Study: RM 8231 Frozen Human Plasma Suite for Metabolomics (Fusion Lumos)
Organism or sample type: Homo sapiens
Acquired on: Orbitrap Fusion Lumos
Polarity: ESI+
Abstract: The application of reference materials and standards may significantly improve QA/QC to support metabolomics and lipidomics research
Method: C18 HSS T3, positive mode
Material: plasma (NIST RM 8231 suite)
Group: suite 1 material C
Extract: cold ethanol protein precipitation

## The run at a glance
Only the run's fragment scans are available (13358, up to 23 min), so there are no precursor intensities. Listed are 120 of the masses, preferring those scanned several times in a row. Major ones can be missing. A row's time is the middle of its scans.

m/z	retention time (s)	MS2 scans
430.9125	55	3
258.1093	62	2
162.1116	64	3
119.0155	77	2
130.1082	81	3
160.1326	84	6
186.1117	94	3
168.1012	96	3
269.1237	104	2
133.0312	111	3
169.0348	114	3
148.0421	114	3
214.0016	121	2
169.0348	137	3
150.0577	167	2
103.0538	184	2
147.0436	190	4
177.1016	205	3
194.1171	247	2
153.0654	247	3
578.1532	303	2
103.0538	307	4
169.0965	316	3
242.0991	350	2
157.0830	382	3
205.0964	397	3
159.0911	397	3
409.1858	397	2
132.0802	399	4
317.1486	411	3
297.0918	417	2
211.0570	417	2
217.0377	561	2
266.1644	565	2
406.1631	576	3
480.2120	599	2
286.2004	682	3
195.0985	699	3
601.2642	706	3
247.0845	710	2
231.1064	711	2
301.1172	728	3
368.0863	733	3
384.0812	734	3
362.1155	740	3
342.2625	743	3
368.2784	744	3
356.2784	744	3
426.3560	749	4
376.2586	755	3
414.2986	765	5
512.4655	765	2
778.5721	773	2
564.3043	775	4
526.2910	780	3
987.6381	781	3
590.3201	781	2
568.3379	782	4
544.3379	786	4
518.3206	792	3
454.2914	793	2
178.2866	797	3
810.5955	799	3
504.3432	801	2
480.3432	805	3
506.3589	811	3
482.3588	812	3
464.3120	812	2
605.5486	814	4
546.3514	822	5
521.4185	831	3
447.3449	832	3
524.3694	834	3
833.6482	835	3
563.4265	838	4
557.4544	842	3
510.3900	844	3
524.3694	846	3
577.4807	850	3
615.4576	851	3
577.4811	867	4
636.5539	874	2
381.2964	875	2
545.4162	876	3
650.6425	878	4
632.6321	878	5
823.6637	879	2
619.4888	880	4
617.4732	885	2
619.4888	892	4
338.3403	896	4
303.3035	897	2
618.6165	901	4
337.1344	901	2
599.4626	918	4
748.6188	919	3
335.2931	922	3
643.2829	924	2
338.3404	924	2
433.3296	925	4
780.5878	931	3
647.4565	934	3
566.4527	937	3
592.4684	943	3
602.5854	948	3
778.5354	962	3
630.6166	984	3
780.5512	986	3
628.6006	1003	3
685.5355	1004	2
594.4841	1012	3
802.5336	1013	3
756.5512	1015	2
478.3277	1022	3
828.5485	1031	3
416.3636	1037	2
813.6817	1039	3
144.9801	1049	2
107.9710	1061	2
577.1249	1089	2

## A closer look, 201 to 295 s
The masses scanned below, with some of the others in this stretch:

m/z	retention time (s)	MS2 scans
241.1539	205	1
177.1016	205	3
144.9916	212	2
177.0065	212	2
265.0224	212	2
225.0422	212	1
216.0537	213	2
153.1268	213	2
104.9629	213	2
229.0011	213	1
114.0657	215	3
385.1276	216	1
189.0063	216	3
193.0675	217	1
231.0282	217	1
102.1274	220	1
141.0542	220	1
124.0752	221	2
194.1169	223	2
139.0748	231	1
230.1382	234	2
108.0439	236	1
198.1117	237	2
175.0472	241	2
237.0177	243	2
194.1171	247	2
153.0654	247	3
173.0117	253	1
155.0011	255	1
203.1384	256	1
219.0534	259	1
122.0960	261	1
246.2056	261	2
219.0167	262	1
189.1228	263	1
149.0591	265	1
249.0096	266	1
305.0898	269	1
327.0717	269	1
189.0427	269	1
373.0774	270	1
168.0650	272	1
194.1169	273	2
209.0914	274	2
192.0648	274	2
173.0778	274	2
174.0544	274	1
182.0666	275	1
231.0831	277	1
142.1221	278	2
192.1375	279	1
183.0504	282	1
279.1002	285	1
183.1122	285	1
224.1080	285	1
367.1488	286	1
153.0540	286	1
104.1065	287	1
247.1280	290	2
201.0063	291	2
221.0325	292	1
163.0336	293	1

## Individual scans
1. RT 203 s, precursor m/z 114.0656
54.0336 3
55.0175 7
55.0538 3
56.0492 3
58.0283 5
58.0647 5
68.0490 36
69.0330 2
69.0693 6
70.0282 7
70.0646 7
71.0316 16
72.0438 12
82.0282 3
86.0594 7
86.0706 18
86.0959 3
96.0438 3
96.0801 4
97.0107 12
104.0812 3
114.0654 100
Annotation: Ion C4H8N3O+, likely [M+H]+ of C4H7N3O; structure open.

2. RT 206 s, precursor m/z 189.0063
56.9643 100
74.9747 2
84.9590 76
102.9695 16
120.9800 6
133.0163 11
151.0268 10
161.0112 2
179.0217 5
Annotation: Probably not a sample metabolite as such: calcium adduct ion, CaC5H9O5+. Estimated probability 0.97.

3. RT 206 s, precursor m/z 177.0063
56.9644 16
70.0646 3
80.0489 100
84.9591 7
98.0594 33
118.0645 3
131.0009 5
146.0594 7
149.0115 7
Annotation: Probably not a sample metabolite as such: calcium adduct ion, CaC4H9O5+. Estimated probability 0.81.

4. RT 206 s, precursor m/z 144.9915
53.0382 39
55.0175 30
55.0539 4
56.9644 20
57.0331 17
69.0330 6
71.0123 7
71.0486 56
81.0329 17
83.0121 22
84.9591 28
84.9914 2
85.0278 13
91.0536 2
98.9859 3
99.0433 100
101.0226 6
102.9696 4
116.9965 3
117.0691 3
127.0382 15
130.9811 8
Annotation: Low-mass fragments fit 83.0121 C4H3O2+, 71.0123 C3H3O2+.

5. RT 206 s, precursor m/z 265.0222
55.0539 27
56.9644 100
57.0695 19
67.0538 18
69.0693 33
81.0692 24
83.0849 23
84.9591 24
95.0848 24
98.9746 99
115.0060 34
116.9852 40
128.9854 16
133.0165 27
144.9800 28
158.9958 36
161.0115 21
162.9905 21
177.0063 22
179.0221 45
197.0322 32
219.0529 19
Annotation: Mass differences fit C3H2O3 to 179.0221, C6H12O6 to 84.9591. Low-mass fragments fit 57.0695 C4H9+, 55.0539 C4H7+.

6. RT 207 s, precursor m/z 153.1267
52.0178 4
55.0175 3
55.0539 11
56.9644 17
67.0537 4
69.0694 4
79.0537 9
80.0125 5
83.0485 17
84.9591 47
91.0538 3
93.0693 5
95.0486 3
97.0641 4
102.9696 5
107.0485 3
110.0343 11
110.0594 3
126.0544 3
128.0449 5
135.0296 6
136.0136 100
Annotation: Ion C10H17O+, likely [M+H]+ of C10H16O; structure open. Some main peaks are unassigned, so the spectrum may be mixed.

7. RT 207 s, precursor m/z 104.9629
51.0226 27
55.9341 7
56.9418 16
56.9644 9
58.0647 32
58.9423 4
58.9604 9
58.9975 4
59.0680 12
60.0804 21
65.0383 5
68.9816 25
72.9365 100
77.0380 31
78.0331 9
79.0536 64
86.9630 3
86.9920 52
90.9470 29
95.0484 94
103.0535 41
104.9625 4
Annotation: Mass differences fit CH4O to 72.9365.

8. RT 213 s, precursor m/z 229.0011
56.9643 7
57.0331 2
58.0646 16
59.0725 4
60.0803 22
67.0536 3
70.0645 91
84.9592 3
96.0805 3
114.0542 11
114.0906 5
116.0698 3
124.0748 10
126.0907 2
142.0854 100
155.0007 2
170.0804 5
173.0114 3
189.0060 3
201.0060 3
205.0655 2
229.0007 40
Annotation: Unknown.

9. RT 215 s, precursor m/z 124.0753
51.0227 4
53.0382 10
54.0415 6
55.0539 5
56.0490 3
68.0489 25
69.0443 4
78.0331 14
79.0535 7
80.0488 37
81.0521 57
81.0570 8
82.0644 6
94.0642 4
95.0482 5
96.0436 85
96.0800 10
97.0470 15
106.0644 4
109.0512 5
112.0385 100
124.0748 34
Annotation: Ion C7H10NO+, likely [M+H]+ of C7H9NO; structure open.

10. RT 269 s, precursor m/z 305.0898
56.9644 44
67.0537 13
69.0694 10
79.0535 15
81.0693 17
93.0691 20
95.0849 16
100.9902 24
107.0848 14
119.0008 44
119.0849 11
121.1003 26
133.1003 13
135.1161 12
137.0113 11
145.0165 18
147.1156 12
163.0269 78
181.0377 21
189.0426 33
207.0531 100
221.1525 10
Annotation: Low-mass fragments fit 121.1003 C9H13+, 95.0849 C7H11+, 93.0691 C7H9+, 81.0693 C6H9+, 79.0535 C6H7+.

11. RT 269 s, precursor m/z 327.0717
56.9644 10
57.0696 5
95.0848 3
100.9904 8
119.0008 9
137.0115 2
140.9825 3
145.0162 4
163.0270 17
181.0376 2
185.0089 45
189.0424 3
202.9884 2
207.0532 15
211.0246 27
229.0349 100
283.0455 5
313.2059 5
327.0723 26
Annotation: Ranked ion formulas (unconfirmed): C9H22NaO7P2+ 0.44.

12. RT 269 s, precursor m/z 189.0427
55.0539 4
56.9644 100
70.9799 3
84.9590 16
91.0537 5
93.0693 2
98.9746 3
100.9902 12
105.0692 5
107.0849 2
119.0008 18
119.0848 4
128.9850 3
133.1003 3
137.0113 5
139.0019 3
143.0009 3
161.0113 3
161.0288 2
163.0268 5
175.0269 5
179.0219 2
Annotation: Probably not a sample metabolite as such: calcium adduct ion, CaC6H13O4+. Estimated probability 0.64.

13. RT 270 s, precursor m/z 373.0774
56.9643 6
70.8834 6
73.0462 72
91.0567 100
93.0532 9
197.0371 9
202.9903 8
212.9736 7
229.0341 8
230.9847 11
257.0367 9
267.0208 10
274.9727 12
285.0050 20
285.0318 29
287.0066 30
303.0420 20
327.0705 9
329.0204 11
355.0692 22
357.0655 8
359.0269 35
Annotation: Likely siloxane background ion. Estimated probability 0.95.

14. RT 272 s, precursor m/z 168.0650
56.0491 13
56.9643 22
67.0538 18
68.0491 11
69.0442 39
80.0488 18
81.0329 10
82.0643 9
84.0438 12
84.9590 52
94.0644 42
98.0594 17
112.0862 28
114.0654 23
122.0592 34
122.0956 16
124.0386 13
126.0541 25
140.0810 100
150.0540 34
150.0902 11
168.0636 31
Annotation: Tentative composition C8H10NO3+.

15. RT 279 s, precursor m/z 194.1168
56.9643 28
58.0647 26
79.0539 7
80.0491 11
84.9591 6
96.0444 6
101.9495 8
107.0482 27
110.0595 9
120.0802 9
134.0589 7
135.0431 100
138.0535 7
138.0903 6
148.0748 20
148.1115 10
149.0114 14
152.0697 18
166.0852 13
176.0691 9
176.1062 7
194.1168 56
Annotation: The ion is C11H16NO2+. Estimated probability 1.00.
Candidates for C11H17NO3 [M+H-H2O]+, with the chance of each:
isoproterenol, CC(C)NCC(O)c1ccc(O)c(O)c1 (0.15)
something else (0.85)

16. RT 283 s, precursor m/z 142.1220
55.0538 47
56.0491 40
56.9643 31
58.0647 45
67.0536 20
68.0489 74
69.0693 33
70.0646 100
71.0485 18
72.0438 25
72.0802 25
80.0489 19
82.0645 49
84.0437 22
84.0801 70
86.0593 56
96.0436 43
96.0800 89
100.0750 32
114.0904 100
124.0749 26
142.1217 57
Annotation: Ion C8H16NO+, likely [M+H]+ of C8H15NO; structure open. Estimated probability 0.79.

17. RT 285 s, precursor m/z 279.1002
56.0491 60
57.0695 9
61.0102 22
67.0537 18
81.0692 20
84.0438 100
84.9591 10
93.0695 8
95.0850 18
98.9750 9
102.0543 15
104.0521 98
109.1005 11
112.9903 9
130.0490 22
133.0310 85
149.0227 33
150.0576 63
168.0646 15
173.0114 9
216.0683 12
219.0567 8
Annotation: Level 3: C10H18N2O5S | [M+H]+ | gamma-Glutamylmethionine or isomer | CSCCC(N=C(O)CCC(N)C(=O)O)C(=O)O

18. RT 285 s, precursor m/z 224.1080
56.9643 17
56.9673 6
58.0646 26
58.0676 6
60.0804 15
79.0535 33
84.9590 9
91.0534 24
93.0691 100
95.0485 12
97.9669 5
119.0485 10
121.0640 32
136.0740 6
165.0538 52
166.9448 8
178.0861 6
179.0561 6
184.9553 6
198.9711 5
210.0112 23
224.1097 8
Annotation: Low-mass fragments fit 121.0640 C8H9O+, 93.0691 C7H9+, 91.0534 C7H7+, 79.0535 C6H7+, 58.0646 C3H8N+. Often a marker: 91.0534 (benzyl or tropylium); isomers are possible.

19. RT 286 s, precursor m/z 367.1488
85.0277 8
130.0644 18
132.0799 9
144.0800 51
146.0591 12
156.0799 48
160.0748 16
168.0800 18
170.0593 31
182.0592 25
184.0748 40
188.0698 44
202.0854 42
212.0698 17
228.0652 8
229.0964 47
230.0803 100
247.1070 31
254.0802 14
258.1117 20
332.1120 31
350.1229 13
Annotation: Formula C17H22N2O7, ion [M+H]+. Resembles 1-beta-D-Glucopyranosyl-L-tryptophan (C1(O)C(O)C(O)C(CO)OC1n1cc(CC(N)C(=O)O)c2ccccc21) but not peak for peak; possibly an isomer.

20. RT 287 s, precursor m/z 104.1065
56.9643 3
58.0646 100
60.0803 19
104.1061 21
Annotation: [M]+ of C5H14NO; a weak lead is Choline, C[N+](C)(C)CCO or something close to it. Estimated probability 0.62.
Candidates for C5H14NO [M]+, with the chance of each:
Choline, C[N+](C)(C)CCO (0.46)
something else (0.54)

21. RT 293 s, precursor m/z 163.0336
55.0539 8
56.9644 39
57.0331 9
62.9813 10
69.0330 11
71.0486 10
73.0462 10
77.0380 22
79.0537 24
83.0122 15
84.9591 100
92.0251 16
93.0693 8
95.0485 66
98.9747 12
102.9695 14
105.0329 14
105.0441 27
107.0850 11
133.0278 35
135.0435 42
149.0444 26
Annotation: Low-mass fragments fit 105.0441 C6H5N2+, 77.0380 C6H5+.

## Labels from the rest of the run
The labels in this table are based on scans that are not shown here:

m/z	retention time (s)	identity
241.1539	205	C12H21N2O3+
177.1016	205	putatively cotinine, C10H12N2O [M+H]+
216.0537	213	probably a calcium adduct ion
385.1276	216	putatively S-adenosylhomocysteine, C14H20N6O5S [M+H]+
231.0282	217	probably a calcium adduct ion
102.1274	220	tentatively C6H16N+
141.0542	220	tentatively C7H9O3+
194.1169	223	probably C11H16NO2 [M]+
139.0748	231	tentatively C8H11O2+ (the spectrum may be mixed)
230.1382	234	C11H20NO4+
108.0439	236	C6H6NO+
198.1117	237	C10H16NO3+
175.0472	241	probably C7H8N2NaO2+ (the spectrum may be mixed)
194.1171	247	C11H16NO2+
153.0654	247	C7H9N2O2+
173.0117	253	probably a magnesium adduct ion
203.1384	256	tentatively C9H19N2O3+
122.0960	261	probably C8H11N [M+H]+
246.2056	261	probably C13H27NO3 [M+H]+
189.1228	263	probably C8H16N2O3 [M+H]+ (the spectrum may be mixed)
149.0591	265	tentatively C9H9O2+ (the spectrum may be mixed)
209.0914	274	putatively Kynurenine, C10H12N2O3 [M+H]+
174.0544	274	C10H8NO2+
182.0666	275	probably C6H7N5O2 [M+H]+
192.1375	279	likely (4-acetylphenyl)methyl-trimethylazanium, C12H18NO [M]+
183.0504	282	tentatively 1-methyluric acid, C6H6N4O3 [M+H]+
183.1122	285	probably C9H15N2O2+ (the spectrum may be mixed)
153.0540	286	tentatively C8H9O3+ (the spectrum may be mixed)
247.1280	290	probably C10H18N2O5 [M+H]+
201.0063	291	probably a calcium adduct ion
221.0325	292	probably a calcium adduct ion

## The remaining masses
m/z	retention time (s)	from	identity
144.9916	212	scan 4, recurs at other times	not assigned (perhaps background, or a peak's tail)
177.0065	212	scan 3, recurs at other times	probably a calcium adduct ion (perhaps background, or a peak's tail)
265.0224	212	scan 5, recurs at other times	not assigned (perhaps background, or a peak's tail)
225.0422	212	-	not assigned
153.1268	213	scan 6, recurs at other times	probably C10H16O [M+H]+ (the spectrum may be mixed) (perhaps background, or a peak's tail)
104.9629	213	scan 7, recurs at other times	not assigned (perhaps background, or a peak's tail)
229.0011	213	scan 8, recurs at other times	not assigned (perhaps background, or a peak's tail)
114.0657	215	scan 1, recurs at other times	probably C4H7N3O [M+H]+ (perhaps background, or a peak's tail)
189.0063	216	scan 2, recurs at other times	probably a calcium adduct ion (perhaps background, or a peak's tail)
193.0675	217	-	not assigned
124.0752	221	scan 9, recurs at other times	probably C7H9NO [M+H]+ (perhaps background, or a peak's tail)
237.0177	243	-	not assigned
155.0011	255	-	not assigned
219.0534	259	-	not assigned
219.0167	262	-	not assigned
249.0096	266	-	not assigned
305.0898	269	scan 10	not assigned
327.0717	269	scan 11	not assigned
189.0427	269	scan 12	probably a calcium adduct ion
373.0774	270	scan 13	probably a siloxane background ion
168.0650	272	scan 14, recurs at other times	tentatively C8H10NO3+ (perhaps background, or a peak's tail)
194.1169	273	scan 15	C11H16NO2+
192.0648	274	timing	probably [M+H-NH3]+ of the molecule that gives 209.0914 (putatively Kynurenine)
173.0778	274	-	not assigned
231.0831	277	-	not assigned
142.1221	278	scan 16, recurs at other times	probably C8H15NO [M+H]+ (perhaps background, or a peak's tail)
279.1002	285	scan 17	tentatively gamma-Glutamylmethionine or an isomer, C10H18N2O5S [M+H]+
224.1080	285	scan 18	not assigned
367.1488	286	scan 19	tentatively 1-beta-D-Glucopyranosyl-L-tryptophan or an isomer, C17H22N2O7 [M+H]+
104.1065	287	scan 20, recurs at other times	tentatively Choline or an isomer, C5H14NO [M]+ (perhaps background, or a peak's tail)
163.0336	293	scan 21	not assigned

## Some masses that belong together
- At 274 s, 2 masses probably come from one molecule, putatively Kynurenine (C10H12N2O3): 209.0914 [M+H]+ and 192.0648 [M+H-NH3]+.